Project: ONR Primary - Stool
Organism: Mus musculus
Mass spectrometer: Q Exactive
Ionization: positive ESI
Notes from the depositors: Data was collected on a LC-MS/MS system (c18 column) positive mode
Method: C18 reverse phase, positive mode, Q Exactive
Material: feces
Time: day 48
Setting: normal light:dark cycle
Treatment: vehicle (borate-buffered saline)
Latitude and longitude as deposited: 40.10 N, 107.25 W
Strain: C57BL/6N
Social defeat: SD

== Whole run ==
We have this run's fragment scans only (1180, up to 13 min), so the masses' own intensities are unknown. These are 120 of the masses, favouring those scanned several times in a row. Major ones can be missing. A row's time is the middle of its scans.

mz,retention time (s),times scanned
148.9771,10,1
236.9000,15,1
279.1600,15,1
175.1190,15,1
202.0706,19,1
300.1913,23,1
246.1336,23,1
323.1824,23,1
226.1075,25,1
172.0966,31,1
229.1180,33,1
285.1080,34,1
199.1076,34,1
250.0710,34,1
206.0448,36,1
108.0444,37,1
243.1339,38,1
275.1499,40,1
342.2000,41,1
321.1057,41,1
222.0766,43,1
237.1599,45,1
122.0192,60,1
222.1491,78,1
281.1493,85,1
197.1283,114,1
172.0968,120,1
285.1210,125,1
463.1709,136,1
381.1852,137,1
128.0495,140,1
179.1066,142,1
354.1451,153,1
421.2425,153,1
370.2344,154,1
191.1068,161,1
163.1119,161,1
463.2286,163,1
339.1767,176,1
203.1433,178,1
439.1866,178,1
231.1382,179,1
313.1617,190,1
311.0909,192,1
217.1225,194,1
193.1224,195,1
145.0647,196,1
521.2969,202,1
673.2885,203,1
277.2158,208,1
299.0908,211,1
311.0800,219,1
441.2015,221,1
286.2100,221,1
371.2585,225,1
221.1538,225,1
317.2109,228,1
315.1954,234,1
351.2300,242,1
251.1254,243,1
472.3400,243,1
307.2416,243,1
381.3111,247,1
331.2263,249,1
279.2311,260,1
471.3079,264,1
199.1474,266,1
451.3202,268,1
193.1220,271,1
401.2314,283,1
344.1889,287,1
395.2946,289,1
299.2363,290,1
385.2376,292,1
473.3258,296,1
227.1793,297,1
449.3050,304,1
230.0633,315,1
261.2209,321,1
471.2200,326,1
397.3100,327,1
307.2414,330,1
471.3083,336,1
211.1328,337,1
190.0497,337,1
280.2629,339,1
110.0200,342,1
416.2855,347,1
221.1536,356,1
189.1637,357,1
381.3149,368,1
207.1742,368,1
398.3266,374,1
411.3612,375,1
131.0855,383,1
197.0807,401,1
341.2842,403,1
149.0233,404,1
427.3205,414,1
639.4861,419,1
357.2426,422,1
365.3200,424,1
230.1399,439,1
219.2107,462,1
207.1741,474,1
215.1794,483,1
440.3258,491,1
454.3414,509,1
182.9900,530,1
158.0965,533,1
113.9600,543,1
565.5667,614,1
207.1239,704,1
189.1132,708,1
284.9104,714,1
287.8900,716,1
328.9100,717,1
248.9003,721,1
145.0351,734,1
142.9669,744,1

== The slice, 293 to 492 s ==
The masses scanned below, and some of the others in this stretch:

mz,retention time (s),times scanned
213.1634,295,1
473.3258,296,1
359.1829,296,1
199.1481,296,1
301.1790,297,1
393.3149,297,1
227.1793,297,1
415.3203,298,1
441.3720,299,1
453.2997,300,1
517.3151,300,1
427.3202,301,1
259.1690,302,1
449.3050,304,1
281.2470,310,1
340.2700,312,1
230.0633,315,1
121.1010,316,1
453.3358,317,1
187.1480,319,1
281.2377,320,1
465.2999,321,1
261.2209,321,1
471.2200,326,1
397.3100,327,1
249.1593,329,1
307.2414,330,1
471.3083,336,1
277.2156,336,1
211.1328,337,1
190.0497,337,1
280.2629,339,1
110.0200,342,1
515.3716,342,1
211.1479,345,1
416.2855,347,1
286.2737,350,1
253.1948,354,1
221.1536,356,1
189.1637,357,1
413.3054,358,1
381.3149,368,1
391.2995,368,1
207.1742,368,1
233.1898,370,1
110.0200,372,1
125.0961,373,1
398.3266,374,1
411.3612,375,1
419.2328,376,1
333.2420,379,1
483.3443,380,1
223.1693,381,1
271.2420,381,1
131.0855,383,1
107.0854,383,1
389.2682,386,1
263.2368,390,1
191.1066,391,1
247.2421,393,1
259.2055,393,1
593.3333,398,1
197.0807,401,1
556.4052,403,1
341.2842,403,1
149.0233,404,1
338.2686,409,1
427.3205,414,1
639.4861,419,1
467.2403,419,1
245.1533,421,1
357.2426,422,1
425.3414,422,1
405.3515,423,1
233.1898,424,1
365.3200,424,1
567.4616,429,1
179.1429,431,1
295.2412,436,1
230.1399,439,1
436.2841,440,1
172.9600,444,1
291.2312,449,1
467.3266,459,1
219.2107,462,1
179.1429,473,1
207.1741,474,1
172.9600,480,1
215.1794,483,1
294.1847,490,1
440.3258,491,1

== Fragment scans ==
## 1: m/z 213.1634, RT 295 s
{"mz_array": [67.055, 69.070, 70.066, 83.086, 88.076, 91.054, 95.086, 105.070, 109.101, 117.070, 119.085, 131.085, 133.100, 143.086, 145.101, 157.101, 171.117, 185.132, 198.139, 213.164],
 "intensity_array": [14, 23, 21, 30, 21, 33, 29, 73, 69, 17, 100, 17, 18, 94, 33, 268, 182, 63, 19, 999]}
The ion is C16H21+. Confidence 1.00.
Peak assignments:
- 213.164 C16H21+ (precursor)
- 185.132 C14H17+ (loss of C2H4)
- 171.117 C13H15+ (loss of C3H6)
- 157.101 C12H13+ (loss of C4H8)
- 145.101 C11H13+ (loss of C5H8)
- 143.086 C11H11+ (loss of C5H10)
- 133.100 C10H13+ (loss of C6H8)
- 131.085 C10H11+ (loss of C6H10)
- 119.085 C9H11+ (loss of C7H10)
- 117.070 C9H9+ (loss of C7H12)
- 109.101 C8H13+
- 105.070 C8H9+
- 95.086 C7H11+
- 91.054 C7H7+
- 83.086 C6H11+
- 69.070 C5H9+
- 67.055 C5H7+

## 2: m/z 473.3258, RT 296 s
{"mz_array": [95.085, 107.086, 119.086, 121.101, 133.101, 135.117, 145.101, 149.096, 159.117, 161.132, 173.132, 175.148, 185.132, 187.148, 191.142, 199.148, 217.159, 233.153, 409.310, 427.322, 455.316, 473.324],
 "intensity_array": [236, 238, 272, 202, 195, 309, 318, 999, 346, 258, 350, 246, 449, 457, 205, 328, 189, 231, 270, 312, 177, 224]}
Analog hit: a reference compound | C=C(C)C1CCC2(C(=O)O)CCC3(C)C(CCC4C5(C)CCC(=O)C(C)(C)C5C(O)CC43C)C12 | [M+H]+ | delta +1.9793 | +O -CH2. That gives C29H44O5 ([M+H]+). The formula is firmer than the structure.
Peak assignments:
- 473.324 C29H45O5+ (precursor)
- 455.316 C29H43O4+ (loss of H2O)
- 409.310 C28H41O2+ (loss of CH2O2 + H2O)
- 233.153 C15H21O2+
- 217.159 C15H21O+
- 199.148 C15H19+
- 191.142 C13H19O+
- 187.148 C14H19+
- 185.132 C14H17+
- 175.148 C13H19+
- 173.132 C13H17+
- 161.132 C12H17+
- 159.117 C12H15+
- 149.096 C10H13O+
- 145.101 C11H13+
- 135.117 C10H15+
- 133.101 C10H13+
- 121.101 C9H13+
- 119.086 C9H11+
- 107.086 C8H11+
- 95.085 C7H11+

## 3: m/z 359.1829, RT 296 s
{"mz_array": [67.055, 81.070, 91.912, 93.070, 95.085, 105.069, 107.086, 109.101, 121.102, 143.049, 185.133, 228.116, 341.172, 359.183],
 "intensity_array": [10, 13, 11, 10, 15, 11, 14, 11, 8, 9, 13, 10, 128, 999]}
C19H28NaO5+; most likely C19H28O5 as [M+Na]+. No structure assigned. Confidence 0.92.
Peak assignments:
- 359.183 C19H28NaO5+ (precursor)
- 341.172 C19H26NaO4+ (loss of H2O)
- 185.133 C14H17+
- 143.049 C10H7O+
- 121.102 C9H13+
- 109.101 C8H13+
- 107.086 C8H11+
- 105.069 C8H9+
- 95.085 C7H11+
- 93.070 C7H9+
- 81.070 C6H9+
- 67.055 C5H7+

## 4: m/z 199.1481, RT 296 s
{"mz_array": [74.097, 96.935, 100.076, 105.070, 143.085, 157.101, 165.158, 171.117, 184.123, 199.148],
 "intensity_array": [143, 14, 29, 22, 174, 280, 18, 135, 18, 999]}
The ion is C15H19+. Confidence 1.00.
Peak assignments:
- 199.148 C15H19+ (precursor)
- 171.117 C13H15+ (loss of C2H4)
- 157.101 C12H13+ (loss of C3H6)
- 143.085 C11H11+ (loss of C4H8)
- 105.070 C8H9+ (loss of C7H10)

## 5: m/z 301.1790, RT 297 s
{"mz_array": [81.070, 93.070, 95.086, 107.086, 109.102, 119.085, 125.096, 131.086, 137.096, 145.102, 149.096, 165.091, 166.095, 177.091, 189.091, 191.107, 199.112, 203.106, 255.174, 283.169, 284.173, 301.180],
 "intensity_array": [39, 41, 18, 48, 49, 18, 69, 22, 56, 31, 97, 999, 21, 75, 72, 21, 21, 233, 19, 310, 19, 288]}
The ion is C19H25O3+. Confidence 0.96.
Peak assignments:
- 301.180 C19H25O3+ (precursor)
- 283.169 C19H23O2+ (loss of H2O)
- 203.106 C13H15O2+ (loss of C6H10O)
- 189.091 C12H13O2+
- 177.091 C11H13O2+
- 165.091 C10H13O2+
- 149.096 C10H13O+
- 137.096 C9H13O+
- 125.096 C8H13O+
- 109.102 C8H13+
- 107.086 C8H11+
- 93.070 C7H9+

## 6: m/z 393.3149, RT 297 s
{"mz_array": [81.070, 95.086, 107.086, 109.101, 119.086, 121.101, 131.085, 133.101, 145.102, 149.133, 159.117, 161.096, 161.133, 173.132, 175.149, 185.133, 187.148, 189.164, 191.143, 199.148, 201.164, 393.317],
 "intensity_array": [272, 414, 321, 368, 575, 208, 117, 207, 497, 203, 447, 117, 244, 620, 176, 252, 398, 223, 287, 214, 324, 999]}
The ion is C28H41O+. Confidence 0.99.
Peak assignments:
- 393.317 C28H41O+ (precursor)
- 201.164 C15H21+
- 199.148 C15H19+
- 191.143 C13H19O+
- 189.164 C14H21+
- 187.148 C14H19+
- 185.133 C14H17+
- 175.149 C13H19+
- 173.132 C13H17+
- 161.133 C12H17+
- 161.096 C11H13O+
- 159.117 C12H15+
- 149.133 C11H17+
- 145.102 C11H13+
- 133.101 C10H13+
- 131.085 C10H11+
- 121.101 C9H13+
- 119.086 C9H11+
- 109.101 C8H13+
- 107.086 C8H11+
- 95.086 C7H11+
- 81.070 C6H9+

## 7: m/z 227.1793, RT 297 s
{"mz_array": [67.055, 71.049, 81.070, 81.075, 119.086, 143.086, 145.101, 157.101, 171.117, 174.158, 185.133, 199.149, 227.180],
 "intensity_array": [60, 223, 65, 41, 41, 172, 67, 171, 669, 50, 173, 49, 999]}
The ion is C17H23+. Confidence 0.99.
Candidates for C17H24O [M+H-H2O]+, with the chance of each:
- heptadeca-1,9-dien-11,13-diyn-8-ol, C=CCCCCCC(O)C=CC#CC#CCCC, p=7%
- Cc1ccc2c(c1)CCC(C)(O)CCC1(C)CC21, p=7%
- something else, p=86%
Peak assignments:
- 227.180 C17H23+ (precursor)
- 199.149 C15H19+ (loss of C2H4)
- 185.133 C14H17+ (loss of C3H6)
- 171.117 C13H15+ (loss of C4H8)
- 157.101 C12H13+ (loss of C5H10)
- 145.101 C11H13+ (loss of C6H10)
- 143.086 C11H11+ (loss of C6H12)
- 119.086 C9H11+
- 81.070 C6H9+
- 67.055 C5H7+

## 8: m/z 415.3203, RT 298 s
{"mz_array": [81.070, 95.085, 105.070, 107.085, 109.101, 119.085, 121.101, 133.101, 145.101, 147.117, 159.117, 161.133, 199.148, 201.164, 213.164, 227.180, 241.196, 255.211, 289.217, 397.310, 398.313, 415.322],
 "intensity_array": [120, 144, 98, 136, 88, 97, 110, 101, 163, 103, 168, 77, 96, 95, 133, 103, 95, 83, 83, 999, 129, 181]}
trihydroxycholestanoic acid, C27H46O5, [M+H-2H2O]+, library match (level 2). SMILES CC(CCCC(C)C1CCC2C3C(O)CC4CC(O)CCC4(C)C3CC(O)C12C)C(=O)O. Compound class: Steroids and steroid derivatives.
Peak assignments:
- 415.322 C27H43O3+ (precursor)
- 397.310 C27H41O2+ (loss of H2O)
- 289.217 C19H29O2+
- 255.211 C19H27+
- 241.196 C18H25+
- 227.180 C17H23+
- 213.164 C16H21+
- 201.164 C15H21+
- 199.148 C15H19+
- 161.133 C12H17+
- 159.117 C12H15+
- 147.117 C11H15+
- 145.101 C11H13+
- 133.101 C10H13+
- 121.101 C9H13+
- 119.085 C9H11+
- 109.101 C8H13+
- 107.085 C8H11+
- 105.070 C8H9+
- 95.085 C7H11+

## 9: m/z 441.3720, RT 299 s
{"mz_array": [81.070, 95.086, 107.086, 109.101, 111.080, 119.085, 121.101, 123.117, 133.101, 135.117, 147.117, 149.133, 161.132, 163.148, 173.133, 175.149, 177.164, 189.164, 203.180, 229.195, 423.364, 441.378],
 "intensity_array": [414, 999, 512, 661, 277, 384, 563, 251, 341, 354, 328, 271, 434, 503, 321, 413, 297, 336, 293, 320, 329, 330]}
The ion is C30H49O2+. Confidence 1.00. Class: Prenol lipids.
Candidates for C30H48O2 [M+H]+, with the chance of each:
- allobetulone, CC1(C)CCC23CCC4(C)C(CCC5C6(C)CCC(=O)C(C)(C)C6CCC54C)C2C1OC3, p=8%
- Betulinaldehyde, C=C(C)C1CCC2(C=O)CCC3(C)C(CCC4C5(C)CCC(O)C(C)(C)C5CCC43C)C12, p=4%
- CC1(C)CCC23CCC4(C)C(CCC5C6(C)C(=O)CCC(C)(C)C6CCC54C)C2C1OC3, p=4%
- C=C(C=O)C1CCC2(C)CCC3(C)C(CCC4C5(C)CCC(O)C(C)(C)C5CCC43C)C12, p=3%
- something else, p=81%
Peak assignments:
- 441.378 C30H49O2+ (precursor)
- 229.195 C17H25+
- 203.180 C15H23+
- 189.164 C14H21+
- 177.164 C13H21+
- 175.149 C13H19+
- 173.133 C13H17+
- 163.148 C12H19+
- 161.132 C12H17+
- 149.133 C11H17+
- 147.117 C11H15+
- 135.117 C10H15+
- 133.101 C10H13+
- 123.117 C9H15+
- 121.101 C9H13+
- 119.085 C9H11+
- 111.080 C7H11O+
- 109.101 C8H13+
- 107.086 C8H11+
- 95.086 C7H11+
- 81.070 C6H9+

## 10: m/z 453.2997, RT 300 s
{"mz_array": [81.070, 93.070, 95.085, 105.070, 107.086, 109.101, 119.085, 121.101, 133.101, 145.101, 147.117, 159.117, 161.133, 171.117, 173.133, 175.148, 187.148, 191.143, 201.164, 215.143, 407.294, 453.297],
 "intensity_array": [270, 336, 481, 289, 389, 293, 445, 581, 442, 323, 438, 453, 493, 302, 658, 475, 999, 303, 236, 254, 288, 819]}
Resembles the [M+H]+ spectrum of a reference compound (CC1(C(=O)O)CCC2(C)CCC3(C)C(=C2C1)CC(=O)C1C2(C)CCC(=O)C(C)(C)C2CCC13C, m/z 469.3312); the precursor differs by -CH4. Likely C29H40O4, observed as [M+H]+. The formula is firmer than the structure.
Peak assignments:
- 453.297 C29H41O4+ (precursor)
- 407.294 C28H39O2+ (loss of CH2O2)
- 215.143 C15H19O+
- 187.148 C14H19+
- 175.148 C13H19+
- 173.133 C13H17+
- 171.117 C13H15+
- 161.133 C12H17+
- 159.117 C12H15+
- 147.117 C11H15+
- 145.101 C11H13+
- 133.101 C10H13+
- 121.101 C9H13+
- 119.085 C9H11+
- 109.101 C8H13+
- 107.086 C8H11+
- 105.070 C8H9+
- 95.085 C7H11+
- 93.070 C7H9+
- 81.070 C6H9+

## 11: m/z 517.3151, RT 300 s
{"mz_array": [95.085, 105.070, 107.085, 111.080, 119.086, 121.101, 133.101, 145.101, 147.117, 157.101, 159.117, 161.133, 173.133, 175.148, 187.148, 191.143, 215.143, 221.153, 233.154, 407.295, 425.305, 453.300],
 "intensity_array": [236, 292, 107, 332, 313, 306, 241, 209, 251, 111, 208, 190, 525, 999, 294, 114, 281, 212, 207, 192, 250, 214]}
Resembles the [M+H]+ spectrum of ilexgeninA (CC1CCC2(C(=O)O)CCC3(C)C(=CCC4C5(C)CCC(O)C(C)(C(=O)O)C5CCC43C)C2C1(C)O, m/z 503.3367); the precursor differs by +O -H2. Likely C30H44O7, observed as [M+H]+. Suggests CH2 oxidized to a carbonyl. The formula is firmer than the structure.
Peak assignments:
- 453.300 C29H41O4+ (loss of CH2O2 + H2O)
- 407.295 C28H39O2+
- 233.154 C15H21O2+
- 221.153 C14H21O2+
- 215.143 C15H19O+
- 191.143 C13H19O+
- 187.148 C14H19+
- 175.148 C13H19+
- 173.133 C13H17+
- 161.133 C12H17+
- 159.117 C12H15+
- 157.101 C12H13+
- 147.117 C11H15+
- 145.101 C11H13+
- 133.101 C10H13+
- 121.101 C9H13+
- 119.086 C9H11+
- 107.085 C8H11+
- 105.070 C8H9+
- 95.085 C7H11+

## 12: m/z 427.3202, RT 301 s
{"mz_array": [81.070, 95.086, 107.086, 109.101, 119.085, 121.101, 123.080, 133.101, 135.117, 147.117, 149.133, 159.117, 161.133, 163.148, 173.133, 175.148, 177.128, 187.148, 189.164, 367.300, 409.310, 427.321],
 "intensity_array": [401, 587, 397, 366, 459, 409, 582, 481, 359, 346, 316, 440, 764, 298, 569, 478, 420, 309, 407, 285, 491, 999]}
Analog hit: Obeticholic acid | CCC1C(O)C2C3CCC(C(C)CCC(=O)O)C3(C)CCC2C2(C)CCC(O)CC12 | [M+H-2H2O]+ | delta +42.0106 | +C2H2O. That gives C28H43O3+. Reads as an acetyl group added. The formula is firmer than the structure.
Peak assignments:
- 427.321 C28H43O3+ (precursor)
- 189.164 C14H21+
- 187.148 C14H19+
- 177.128 C12H17O+
- 175.148 C13H19+
- 173.133 C13H17+
- 163.148 C12H19+
- 161.133 C12H17+
- 159.117 C12H15+
- 149.133 C11H17+
- 147.117 C11H15+
- 135.117 C10H15+
- 133.101 C10H13+
- 123.080 C8H11O+
- 121.101 C9H13+
- 119.085 C9H11+
- 109.101 C8H13+
- 107.086 C8H11+
- 95.086 C7H11+
- 81.070 C6H9+

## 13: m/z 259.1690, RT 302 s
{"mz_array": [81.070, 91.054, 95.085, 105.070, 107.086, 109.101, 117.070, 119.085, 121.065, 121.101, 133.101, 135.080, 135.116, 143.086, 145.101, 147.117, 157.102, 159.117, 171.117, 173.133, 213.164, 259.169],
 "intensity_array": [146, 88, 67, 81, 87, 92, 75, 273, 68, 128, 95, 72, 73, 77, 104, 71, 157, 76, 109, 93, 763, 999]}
The ion is C17H23O2+. Confidence 0.99.
Peak assignments:
- 259.169 C17H23O2+ (precursor)
- 213.164 C16H21+ (loss of CH2O2)
- 173.133 C13H17+ (loss of C4H6O2)
- 171.117 C13H15+ (loss of C4H8O2)
- 159.117 C12H15+
- 157.102 C12H13+
- 147.117 C11H15+
- 145.101 C11H13+
- 143.086 C11H11+
- 135.116 C10H15+
- 135.080 C9H11O+
- 133.101 C10H13+
- 121.101 C9H13+
- 121.065 C8H9O+
- 119.085 C9H11+
- 117.070 C9H9+
- 109.101 C8H13+
- 107.086 C8H11+
- 105.070 C8H9+
- 95.085 C7H11+
- 91.054 C7H7+
- 81.070 C6H9+

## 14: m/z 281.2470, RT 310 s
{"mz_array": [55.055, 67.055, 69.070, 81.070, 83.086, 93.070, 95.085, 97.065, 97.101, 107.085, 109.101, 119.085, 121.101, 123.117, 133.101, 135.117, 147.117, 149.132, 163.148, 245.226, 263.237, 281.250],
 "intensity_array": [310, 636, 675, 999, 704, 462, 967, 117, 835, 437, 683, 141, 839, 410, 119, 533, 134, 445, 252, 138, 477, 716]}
Level 3: C18H32O2 | [M+H]+ | FA 18:2 or isomer. Belongs to fatty acid.
Peak assignments:
- 281.250 C18H33O2+ (precursor)
- 263.237 C18H31O+ (loss of H2O)
- 245.226 C18H29+ (loss of 2 H2O)
- 163.148 C12H19+
- 149.132 C11H17+
- 147.117 C11H15+
- 135.117 C10H15+
- 133.101 C10H13+
- 123.117 C9H15+
- 121.101 C9H13+
- 119.085 C9H11+
- 109.101 C8H13+
- 107.085 C8H11+
- 97.101 C7H13+
- 97.065 C6H9O+
- 95.085 C7H11+
- 93.070 C7H9+
- 83.086 C6H11+
- 81.070 C6H9+
- 69.070 C5H9+
- 67.055 C5H7+

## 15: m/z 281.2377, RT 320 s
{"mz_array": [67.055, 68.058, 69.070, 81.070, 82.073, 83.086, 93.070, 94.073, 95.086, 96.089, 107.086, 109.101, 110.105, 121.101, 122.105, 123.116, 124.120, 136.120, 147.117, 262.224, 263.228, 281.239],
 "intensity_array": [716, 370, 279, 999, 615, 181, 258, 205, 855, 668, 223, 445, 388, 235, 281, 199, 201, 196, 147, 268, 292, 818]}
Losses from the precursor: H2O to 263.228. Small ions: 81.070 C6H9+, 69.070 C5H9+, 67.055 C5H7+.

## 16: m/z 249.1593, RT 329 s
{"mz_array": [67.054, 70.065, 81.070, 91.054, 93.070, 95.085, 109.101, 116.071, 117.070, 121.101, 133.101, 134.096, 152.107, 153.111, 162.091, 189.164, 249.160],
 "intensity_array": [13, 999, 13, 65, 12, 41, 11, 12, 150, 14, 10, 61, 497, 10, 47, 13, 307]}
C14H21N2O2+; most likely C14H20N2O2 as [M+H]+. No structure assigned. Confidence 1.00. Class: Carboxylic acids and derivatives.
Candidates for C14H20N2O2 [M+H]+, with the chance of each:
- O=C(NC(CO)Cc1ccccc1)C1CCCN1, p=38%
- N-(2-hydroxy-3-phenylpropyl)pyrrolidine-2-carboxamide, O=C(NCC(O)Cc1ccccc1)C1CCCN1, p=7%
- something else, p=55%
Peak assignments:
- 249.160 C14H21N2O2+ (precursor)
- 162.091 C10H12NO+ (loss of C4H9NO)
- 152.107 C9H14NO+ (loss of C5H7NO)
- 134.096 C9H12N+
- 117.070 C9H9+
- 95.085 C7H11+
- 91.054 C7H7+
- 70.065 C4H8N+

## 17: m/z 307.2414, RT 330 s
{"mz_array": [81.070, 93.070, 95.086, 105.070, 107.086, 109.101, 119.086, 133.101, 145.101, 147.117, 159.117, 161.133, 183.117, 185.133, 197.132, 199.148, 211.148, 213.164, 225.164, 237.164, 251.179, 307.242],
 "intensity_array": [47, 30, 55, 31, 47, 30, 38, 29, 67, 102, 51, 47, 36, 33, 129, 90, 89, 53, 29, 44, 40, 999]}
The ion is C23H31+. This ion alone may not settle the call. Confidence 0.93.
Peak assignments:
- 307.242 C23H31+ (precursor)
- 251.179 C19H23+ (loss of C4H8)
- 237.164 C18H21+ (loss of C5H10)
- 225.164 C17H21+ (loss of C6H10)
- 213.164 C16H21+ (loss of C7H10)
- 211.148 C16H19+ (loss of C7H12)
- 199.148 C15H19+
- 197.132 C15H17+
- 185.133 C14H17+
- 183.117 C14H15+
- 161.133 C12H17+
- 159.117 C12H15+
- 147.117 C11H15+
- 145.101 C11H13+
- 133.101 C10H13+
- 119.086 C9H11+
- 109.101 C8H13+
- 107.086 C8H11+
- 105.070 C8H9+
- 95.086 C7H11+
- 93.070 C7H9+
- 81.070 C6H9+

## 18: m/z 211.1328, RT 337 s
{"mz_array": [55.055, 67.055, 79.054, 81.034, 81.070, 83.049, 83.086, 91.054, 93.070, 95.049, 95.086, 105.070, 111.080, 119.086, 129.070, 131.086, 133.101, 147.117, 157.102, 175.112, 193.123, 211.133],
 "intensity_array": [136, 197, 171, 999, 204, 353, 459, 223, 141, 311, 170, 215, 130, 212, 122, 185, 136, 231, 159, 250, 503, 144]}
The ion is C12H19O3+. Confidence 1.00.
Candidates for C12H18O3 [M+H]+, with the chance of each:
- 2-furan-octanoic acid, O=C(O)CCCCCCCc1ccco1, p=29%
- something else, p=71%
Peak assignments:
- 211.133 C12H19O3+ (precursor)
- 193.123 C12H17O2+ (loss of H2O)
- 175.112 C12H15O+ (loss of 2 H2O)
- 157.102 C12H13+ (loss of 3 H2O)
- 147.117 C11H15+ (loss of CH2O2 + H2O)
- 133.101 C10H13+ (loss of C2H6O3)
- 131.086 C10H11+
- 129.070 C10H9+
- 119.086 C9H11+ (loss of C3H8O3)
- 111.080 C7H11O+
- 105.070 C8H9+
- 95.086 C7H11+
- 95.049 C6H7O+
- 93.070 C7H9+
- 91.054 C7H7+
- 83.086 C6H11+
- 83.049 C5H7O+
- 81.070 C6H9+
- 81.034 C5H5O+
- 79.054 C6H7+
- 67.055 C5H7+
- 55.055 C4H7+

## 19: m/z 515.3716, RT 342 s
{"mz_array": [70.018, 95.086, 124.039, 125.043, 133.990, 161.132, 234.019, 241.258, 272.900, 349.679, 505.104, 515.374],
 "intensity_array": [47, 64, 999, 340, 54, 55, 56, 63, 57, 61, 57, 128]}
Small ions: 161.132 C12H17+, 124.039 C6H6NO2+, 95.086 C7H11+.

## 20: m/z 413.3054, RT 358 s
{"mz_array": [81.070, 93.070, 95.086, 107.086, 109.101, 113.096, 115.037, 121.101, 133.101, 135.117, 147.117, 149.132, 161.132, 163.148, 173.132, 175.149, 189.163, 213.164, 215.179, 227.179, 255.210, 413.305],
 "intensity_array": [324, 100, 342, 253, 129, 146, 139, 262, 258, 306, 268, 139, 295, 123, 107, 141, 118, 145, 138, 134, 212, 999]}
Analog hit: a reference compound | CC(CCC(O)C(C)C(=O)O)C1CCC2C3C(O)CC4CC(O)CCC4(C)C3CCC12C | [M+H-2H2O]+ | delta -2.0157 | -H2. Ion formula C27H41O3+. The formula is firmer than the structure.
Peak assignments:
- 413.305 C27H41O3+ (precursor)
- 227.179 C17H23+
- 215.179 C16H23+
- 213.164 C16H21+
- 189.163 C14H21+
- 175.149 C13H19+
- 173.132 C13H17+
- 163.148 C12H19+
- 161.132 C12H17+
- 149.132 C11H17+
- 147.117 C11H15+
- 135.117 C10H15+
- 133.101 C10H13+
- 121.101 C9H13+
- 109.101 C8H13+
- 107.086 C8H11+
- 95.086 C7H11+
- 93.070 C7H9+

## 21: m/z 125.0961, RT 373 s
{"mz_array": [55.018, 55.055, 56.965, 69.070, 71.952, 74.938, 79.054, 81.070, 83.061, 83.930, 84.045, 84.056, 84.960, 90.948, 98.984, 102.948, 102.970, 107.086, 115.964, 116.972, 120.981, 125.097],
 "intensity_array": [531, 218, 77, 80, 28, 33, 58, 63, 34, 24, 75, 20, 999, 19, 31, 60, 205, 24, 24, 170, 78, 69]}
The ion is C8H13O+.

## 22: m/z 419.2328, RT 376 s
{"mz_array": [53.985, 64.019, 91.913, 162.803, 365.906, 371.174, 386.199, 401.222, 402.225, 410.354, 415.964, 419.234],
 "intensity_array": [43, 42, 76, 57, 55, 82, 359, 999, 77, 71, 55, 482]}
The ion is C26H31N2O3+. Confidence 0.95.
Peak assignments:
- 419.234 C26H31N2O3+ (precursor)
- 401.222 C26H29N2O2+ (loss of H2O)
- 386.199 C25H26N2O2+•
- 371.174 C24H23N2O2+
- 64.019 C4H2N+

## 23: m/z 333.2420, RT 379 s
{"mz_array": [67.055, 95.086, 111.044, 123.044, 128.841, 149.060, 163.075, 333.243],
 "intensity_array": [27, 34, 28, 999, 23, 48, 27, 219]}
The ion is C21H33O3+. Confidence 0.99.
Peak assignments:
- 333.243 C21H33O3+ (precursor)
- 149.060 C9H9O2+
- 123.044 C7H7O2+

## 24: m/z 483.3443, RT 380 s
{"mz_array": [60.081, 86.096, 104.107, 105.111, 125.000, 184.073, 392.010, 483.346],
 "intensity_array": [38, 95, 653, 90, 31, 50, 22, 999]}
Small ions: 104.107 C5H14NO+, 86.096 C5H12N+, 60.081 C3H10N+. Often a marker: 104.107 (choline); isomers are possible.

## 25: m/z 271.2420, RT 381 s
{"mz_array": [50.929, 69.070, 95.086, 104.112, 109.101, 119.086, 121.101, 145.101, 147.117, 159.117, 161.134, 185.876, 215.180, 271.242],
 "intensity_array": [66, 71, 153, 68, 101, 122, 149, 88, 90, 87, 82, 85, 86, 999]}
The ion is C20H31+. Confidence 0.97.
Peak assignments:
- 271.242 C20H31+ (precursor)
- 215.180 C16H23+ (loss of C4H8)
- 159.117 C12H15+
- 147.117 C11H15+
- 145.101 C11H13+
- 121.101 C9H13+
- 119.086 C9H11+
- 109.101 C8H13+
- 95.086 C7H11+
- 69.070 C5H9+

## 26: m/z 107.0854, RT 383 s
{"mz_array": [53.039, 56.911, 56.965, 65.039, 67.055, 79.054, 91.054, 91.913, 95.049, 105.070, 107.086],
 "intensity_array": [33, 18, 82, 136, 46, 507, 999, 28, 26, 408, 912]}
The ion is C8H11+. Confidence 1.00.
Peak assignments:
- 107.086 C8H11+ (precursor)
- 91.054 C7H7+ (loss of CH4)
- 79.054 C6H7+ (loss of C2H4)
- 67.055 C5H7+ (loss of C3H4)
- 65.039 C5H5+ (loss of C3H6)

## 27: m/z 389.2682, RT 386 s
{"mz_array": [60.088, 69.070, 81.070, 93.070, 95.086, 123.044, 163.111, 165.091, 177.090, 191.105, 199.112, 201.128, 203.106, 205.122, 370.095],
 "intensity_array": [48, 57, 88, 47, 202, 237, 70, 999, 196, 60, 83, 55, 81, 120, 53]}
C24H37O4+; most likely C24H36O4 as [M+H]+. No structure assigned. Confidence 0.82.
Candidates for C24H36O4 [M+H]+, with the chance of each:
- CC(=CCCC(C)CCCC1(C)CCc2c(C)c(O)c(C)c(C)c2O1)C(=O)O (in silico), p=15%
- something else, p=85%
Peak assignments:
- 205.122 C13H17O2+
- 201.128 C14H17O+
- 199.112 C14H15O+
- 177.090 C11H13O2+
- 165.091 C10H13O2+
- 163.111 C11H15O+
- 123.044 C7H7O2+
- 95.086 C7H11+
- 93.070 C7H9+
- 81.070 C6H9+
- 69.070 C5H9+

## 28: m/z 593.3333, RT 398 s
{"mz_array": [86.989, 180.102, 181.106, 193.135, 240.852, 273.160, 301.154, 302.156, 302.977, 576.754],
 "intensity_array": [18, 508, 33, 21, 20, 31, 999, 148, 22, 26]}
The ion is C33H45N4O6+. Confidence 1.00. Class: Tetrapyrroles and derivatives.
Peak assignments:
- 301.154 C17H21N2O3+
- 180.102 C10H14NO2+

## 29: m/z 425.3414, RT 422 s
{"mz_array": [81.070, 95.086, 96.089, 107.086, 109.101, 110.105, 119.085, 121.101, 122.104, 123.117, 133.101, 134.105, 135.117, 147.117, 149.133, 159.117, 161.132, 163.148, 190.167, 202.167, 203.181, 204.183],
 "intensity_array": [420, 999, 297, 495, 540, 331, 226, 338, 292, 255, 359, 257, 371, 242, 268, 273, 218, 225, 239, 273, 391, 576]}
Tentative composition C29H45O2+. Confidence 0.85.
Peak assignments:
- 163.148 C12H19+
- 161.132 C12H17+
- 159.117 C12H15+
- 149.133 C11H17+
- 147.117 C11H15+
- 135.117 C10H15+
- 133.101 C10H13+
- 123.117 C9H15+
- 121.101 C9H13+
- 119.085 C9H11+
- 109.101 C8H13+
- 107.086 C8H11+
- 95.086 C7H11+
- 81.070 C6H9+

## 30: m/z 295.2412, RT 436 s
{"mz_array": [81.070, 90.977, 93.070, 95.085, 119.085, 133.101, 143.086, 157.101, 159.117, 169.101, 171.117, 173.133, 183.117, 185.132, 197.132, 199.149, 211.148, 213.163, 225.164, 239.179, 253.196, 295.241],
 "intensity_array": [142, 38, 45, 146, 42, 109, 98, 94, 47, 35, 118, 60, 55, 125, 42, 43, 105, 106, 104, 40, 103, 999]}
The ion is C22H31+. Confidence 0.92.
Peak assignments:
- 295.241 C22H31+ (precursor)
- 253.196 C19H25+ (loss of C3H6)
- 239.179 C18H23+ (loss of C4H8)
- 225.164 C17H21+ (loss of C5H10)
- 213.163 C16H21+ (loss of C6H10)
- 211.148 C16H19+ (loss of C6H12)
- 199.149 C15H19+ (loss of C7H12)
- 197.132 C15H17+ (loss of C7H14)
- 185.132 C14H17+
- 183.117 C14H15+
- 173.133 C13H17+
- 171.117 C13H15+
- 169.101 C13H13+
- 159.117 C12H15+
- 157.101 C12H13+
- 143.086 C11H11+
- 133.101 C10H13+
- 119.085 C9H11+
- 95.085 C7H11+
- 93.070 C7H9+
- 81.070 C6H9+

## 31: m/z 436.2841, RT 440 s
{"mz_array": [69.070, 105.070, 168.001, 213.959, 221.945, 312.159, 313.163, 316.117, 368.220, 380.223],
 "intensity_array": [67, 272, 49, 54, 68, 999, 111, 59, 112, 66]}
C28H38NO3+; most likely C28H37NO3 as [M+H]+. No structure assigned. Confidence 0.95.
Peak assignments:
- 380.223 C24H30NO3+ (loss of C4H8)
- 312.159 C19H22NO3+
- 105.070 C8H9+
- 69.070 C5H9+

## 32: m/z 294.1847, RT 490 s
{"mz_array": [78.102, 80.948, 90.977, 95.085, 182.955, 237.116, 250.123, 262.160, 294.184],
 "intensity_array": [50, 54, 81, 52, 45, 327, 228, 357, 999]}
Tentative composition C20H24NO+. Confidence 0.87.
Peak assignments:
- 294.184 C20H24NO+ (precursor)
- 262.160 C19H20N+ (loss of CH4O)
- 250.123 C17H16NO+ (loss of C3H8)
- 237.116 C16H15NO+•
- 95.085 C7H11+

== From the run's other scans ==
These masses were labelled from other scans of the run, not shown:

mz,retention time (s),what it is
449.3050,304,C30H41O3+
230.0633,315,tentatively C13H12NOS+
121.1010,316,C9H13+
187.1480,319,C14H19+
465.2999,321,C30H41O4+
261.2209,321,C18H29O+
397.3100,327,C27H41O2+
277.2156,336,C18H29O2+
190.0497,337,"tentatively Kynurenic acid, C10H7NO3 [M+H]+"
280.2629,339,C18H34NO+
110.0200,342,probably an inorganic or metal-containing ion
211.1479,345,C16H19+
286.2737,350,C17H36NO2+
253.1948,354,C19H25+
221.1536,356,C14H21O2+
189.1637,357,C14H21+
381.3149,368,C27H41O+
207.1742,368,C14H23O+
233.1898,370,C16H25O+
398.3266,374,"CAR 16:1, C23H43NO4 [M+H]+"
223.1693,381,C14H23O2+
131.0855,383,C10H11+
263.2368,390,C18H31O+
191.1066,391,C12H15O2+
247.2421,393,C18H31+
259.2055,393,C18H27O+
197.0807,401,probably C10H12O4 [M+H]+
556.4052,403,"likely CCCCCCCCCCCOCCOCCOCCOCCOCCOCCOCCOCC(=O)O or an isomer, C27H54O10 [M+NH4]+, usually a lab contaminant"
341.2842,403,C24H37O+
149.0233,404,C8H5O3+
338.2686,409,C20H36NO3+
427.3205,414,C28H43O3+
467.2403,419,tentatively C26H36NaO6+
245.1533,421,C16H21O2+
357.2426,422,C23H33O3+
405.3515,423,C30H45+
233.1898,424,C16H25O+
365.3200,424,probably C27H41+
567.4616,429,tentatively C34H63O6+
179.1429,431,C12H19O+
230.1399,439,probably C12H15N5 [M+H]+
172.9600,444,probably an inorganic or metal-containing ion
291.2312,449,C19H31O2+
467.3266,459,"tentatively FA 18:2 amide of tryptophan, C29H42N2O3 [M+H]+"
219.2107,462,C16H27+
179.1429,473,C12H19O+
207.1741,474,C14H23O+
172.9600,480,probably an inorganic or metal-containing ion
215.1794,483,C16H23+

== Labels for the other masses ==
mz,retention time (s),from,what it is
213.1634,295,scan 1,C16H21+
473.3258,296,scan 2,probably C29H44O5 [M+H]+
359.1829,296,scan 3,probably C19H28O5 [M+Na]+
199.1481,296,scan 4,C15H19+
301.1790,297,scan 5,C19H25O3+
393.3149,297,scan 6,C28H41O+
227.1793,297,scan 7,C17H23+
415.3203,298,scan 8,"putatively trihydroxycholestanoic acid, C27H46O5 [M+H-2H2O]+"
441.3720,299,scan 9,C30H49O2+
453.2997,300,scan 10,probably C29H40O4 [M+H]+
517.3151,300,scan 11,probably C30H44O7 [M+H]+
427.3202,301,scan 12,C28H43O3+
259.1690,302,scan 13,C17H23O2+
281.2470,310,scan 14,"tentatively FA 18:2 or an isomer, C18H32O2 [M+H]+"
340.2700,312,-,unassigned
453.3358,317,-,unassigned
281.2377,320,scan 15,unassigned
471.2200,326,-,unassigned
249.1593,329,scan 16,probably C14H20N2O2 [M+H]+
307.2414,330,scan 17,probably C23H31+
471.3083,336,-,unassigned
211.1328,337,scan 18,C12H19O3+
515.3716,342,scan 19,unassigned
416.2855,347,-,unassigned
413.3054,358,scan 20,C27H41O3+
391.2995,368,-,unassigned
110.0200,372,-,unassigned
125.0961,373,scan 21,probably C8H13O+
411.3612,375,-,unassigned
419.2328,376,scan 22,C26H31N2O3+
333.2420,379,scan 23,C21H33O3+
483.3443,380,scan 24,unassigned
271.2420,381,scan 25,C20H31+
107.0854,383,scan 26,C8H11+
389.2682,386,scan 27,probably C24H36O4 [M+H]+
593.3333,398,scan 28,C33H45N4O6+
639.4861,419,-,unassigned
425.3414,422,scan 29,tentatively C29H45O2+
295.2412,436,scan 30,C22H31+
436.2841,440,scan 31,probably C28H37NO3 [M+H]+
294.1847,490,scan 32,tentatively C20H24NO+
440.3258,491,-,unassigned